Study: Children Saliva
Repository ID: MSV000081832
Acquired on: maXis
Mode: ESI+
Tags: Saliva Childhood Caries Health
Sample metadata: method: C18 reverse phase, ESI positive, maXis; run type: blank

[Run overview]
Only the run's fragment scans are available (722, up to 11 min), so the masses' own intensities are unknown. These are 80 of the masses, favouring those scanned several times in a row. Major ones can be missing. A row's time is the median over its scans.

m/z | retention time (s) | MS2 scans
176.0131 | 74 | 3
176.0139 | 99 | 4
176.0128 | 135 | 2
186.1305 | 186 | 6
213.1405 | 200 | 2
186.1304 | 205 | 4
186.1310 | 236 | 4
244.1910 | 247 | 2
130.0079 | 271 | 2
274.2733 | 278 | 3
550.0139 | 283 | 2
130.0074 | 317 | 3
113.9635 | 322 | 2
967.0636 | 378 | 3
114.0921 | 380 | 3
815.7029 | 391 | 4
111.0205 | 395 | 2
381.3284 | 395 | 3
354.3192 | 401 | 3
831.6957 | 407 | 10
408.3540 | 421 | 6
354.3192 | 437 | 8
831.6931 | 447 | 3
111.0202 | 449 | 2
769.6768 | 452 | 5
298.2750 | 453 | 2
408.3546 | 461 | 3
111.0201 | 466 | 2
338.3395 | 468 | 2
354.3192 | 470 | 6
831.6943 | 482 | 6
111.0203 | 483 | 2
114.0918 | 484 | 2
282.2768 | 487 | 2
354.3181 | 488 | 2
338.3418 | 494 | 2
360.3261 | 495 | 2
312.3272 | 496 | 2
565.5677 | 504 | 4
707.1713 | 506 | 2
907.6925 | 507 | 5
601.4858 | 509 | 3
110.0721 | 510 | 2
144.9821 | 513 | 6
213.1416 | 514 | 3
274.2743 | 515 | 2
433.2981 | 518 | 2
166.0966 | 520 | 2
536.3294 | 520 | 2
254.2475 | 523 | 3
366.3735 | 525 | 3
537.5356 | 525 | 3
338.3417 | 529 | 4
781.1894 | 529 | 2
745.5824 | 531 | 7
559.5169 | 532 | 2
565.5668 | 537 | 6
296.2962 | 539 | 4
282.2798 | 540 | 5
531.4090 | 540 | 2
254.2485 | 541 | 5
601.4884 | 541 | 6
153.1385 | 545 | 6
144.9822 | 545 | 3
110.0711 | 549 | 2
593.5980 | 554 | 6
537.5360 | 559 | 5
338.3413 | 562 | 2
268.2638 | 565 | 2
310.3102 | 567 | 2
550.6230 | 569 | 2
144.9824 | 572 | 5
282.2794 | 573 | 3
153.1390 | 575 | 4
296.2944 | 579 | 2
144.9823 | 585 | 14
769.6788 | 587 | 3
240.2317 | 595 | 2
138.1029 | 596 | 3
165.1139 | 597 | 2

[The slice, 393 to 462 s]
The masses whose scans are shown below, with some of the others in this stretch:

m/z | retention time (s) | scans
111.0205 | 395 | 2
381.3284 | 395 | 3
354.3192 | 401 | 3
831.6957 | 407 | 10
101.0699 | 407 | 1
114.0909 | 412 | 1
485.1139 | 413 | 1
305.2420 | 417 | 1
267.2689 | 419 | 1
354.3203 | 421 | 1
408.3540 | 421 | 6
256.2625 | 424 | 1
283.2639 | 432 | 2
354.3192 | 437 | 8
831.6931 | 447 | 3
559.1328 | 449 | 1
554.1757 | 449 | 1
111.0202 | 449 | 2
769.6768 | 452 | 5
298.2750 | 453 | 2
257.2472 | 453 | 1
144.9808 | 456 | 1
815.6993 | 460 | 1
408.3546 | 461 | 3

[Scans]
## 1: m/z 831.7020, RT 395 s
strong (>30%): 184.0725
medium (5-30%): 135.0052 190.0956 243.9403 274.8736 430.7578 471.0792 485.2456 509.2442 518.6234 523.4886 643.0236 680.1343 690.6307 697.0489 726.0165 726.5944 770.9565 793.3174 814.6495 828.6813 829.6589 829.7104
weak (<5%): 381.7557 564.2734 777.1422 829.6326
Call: A weak lead: SM 42:1;O3, C47H95N2O7P, [M+H]+. This scan alone may not settle the call.
Peak assignments:
m/z 184.0725 C5H15NO4P+

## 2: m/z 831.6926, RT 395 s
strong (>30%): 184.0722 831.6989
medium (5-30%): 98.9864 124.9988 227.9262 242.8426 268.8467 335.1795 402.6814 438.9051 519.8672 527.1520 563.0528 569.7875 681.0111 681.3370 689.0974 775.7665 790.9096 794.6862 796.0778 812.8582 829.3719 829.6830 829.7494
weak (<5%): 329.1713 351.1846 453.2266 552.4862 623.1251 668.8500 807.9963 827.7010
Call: A weak lead: SM 42:1;O3, C47H95N2O7P, [M+H]+.
Peak assignments:
m/z 184.0722 C5H15NO4P+
m/z 831.6989 C47H96N2O7P+ precursor

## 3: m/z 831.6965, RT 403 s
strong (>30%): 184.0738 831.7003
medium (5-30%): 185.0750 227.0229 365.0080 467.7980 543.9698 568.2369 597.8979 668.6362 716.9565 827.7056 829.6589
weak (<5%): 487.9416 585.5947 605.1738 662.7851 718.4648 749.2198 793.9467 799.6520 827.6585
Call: C47H96N2O7P+; most likely C47H95N2O7P as [M+H]+. No structure assigned.
Peak assignments:
m/z 184.0738 C5H15NO4P+
m/z 668.6362 C45H82NO2+
m/z 831.7003 C47H96N2O7P+ precursor

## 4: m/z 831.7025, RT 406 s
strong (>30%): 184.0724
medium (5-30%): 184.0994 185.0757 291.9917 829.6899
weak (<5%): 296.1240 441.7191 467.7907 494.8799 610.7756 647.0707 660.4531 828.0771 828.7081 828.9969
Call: A weak lead: SM 42:0;O4, C47H97N2O8P, [M+H-H2O]+. This scan alone may not settle the call.
Peak assignments:
m/z 184.0724 C5H15NO4P+

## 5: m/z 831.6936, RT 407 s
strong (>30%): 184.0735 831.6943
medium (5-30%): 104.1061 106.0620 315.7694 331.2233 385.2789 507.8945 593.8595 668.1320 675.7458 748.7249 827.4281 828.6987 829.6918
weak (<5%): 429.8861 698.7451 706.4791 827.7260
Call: Probably SM 42:0;O4, C47H97N2O8P, as [M+H-H2O]+.
Peak assignments:
m/z 104.1061 C5H14NO+
m/z 184.0735 C5H15NO4P+
m/z 675.7458 C46H95N2+

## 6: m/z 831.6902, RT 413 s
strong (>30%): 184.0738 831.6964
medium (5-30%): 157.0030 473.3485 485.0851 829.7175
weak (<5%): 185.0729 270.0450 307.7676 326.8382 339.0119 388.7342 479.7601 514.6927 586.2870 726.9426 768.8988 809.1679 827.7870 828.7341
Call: A weak lead: SM 42:1;O3, C47H95N2O7P, [M+H]+. This scan alone may not settle the call.
Peak assignments:
m/z 184.0738 C5H15NO4P+
m/z 831.6964 C47H96N2O7P+ precursor

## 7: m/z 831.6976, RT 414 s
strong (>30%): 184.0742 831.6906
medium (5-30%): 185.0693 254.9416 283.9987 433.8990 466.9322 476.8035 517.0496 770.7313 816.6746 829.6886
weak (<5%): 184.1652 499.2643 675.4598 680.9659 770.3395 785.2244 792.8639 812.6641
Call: C47H96N2O7P+; most likely C47H97N2O8P as [M+H-H2O]+. No structure assigned.
Peak assignments:
m/z 184.0742 C5H15NO4P+
m/z 185.0693 C4H14N2O4P+
m/z 831.6906 C47H96N2O7P+ precursor

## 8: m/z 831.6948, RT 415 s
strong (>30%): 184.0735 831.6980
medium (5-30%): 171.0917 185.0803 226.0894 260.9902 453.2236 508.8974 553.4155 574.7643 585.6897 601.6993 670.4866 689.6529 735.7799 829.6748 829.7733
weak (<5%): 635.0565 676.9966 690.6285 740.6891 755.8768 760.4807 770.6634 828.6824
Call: Probably SM 42:1;O3, C47H95N2O7P, as [M+H]+.
Peak assignments:
m/z 171.0917 C11H11N2+
m/z 184.0735 C5H15NO4P+
m/z 185.0803 C9H13O4+
m/z 831.6980 C47H96N2O7P+ precursor

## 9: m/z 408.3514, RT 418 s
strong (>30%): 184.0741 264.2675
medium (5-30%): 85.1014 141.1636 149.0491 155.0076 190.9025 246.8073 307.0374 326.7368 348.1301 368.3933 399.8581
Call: Low-mass fragments fit 141.1636 C10H21+, 85.1014 C6H13+.

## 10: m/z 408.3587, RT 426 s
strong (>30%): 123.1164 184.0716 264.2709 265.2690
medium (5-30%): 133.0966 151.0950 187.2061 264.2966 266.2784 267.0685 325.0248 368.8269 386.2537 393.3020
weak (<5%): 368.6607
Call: Low-mass fragments fit 133.0966 C5H13N2O2+, 123.1164 C9H15+.

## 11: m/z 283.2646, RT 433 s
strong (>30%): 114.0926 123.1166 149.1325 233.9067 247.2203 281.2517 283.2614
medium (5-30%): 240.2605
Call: Tentative composition C18H35O2+. This scan alone may not settle the call.

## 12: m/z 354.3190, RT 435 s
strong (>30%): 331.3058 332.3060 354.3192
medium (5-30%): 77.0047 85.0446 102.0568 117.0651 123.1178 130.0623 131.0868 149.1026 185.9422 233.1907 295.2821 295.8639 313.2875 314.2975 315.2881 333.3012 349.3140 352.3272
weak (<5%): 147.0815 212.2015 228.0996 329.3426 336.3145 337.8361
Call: Low-mass fragments fit 123.1178 C9H15+, 117.0651 C4H9N2O2+.

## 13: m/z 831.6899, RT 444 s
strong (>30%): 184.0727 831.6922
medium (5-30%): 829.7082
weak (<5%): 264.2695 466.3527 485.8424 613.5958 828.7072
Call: Tentative composition C47H96N2O7P+. This scan alone may not settle the call.
Peak assignments:
m/z 184.0727 C5H15NO4P+
m/z 831.6922 C47H96N2O7P+ precursor

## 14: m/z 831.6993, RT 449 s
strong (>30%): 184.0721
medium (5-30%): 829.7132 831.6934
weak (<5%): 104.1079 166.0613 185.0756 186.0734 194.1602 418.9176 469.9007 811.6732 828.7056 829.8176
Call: A weak lead: SM 42:1;O3, C47H95N2O7P, [M+H]+. This scan alone may not settle the call.
Peak assignments:
m/z 104.1079 C5H14NO+
m/z 184.0721 C5H15NO4P+
m/z 831.6934 C47H96N2O7P+ precursor

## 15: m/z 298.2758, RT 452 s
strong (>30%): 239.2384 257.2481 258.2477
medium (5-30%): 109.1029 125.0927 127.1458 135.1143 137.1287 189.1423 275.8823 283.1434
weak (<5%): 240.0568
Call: Ion formula C18H36NO2+; adduct and structure open. This scan alone may not settle the call.
Peak assignments:
m/z 239.2384 C16H31O+
m/z 257.2481 C16H33O2+

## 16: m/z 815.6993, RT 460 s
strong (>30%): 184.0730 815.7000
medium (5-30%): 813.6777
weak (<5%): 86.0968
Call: Level 3: SM 42:1;O2 | C47H95N2O6P | [M+H]+.
Peak assignments:
m/z 184.0730 C5H15NO4P+
m/z 815.7000 C47H96N2O6P+ precursor

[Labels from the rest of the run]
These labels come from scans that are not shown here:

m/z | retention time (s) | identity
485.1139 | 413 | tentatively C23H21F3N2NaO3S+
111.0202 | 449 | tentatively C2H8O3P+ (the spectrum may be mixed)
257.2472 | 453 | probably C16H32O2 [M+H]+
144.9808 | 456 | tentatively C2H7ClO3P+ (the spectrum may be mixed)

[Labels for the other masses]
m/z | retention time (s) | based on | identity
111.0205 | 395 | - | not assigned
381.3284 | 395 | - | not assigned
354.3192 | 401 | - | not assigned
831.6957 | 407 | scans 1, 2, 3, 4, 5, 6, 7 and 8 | likely SM 42:0;O4, C47H97N2O8P [M+H-H2O]+
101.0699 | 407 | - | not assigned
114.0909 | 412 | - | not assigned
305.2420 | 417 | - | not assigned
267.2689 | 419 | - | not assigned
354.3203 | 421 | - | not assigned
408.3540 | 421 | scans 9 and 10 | not assigned
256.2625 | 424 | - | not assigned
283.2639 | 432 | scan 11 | tentatively C18H35O2+
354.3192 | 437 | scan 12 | not assigned
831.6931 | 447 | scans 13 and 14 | tentatively SM 42:1;O3, C47H95N2O7P [M+H]+
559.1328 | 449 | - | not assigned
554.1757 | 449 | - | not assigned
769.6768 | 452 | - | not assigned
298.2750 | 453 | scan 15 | probably C18H36NO2+
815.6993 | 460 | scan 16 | SM 42:1;O2, C47H95N2O6P [M+H]+
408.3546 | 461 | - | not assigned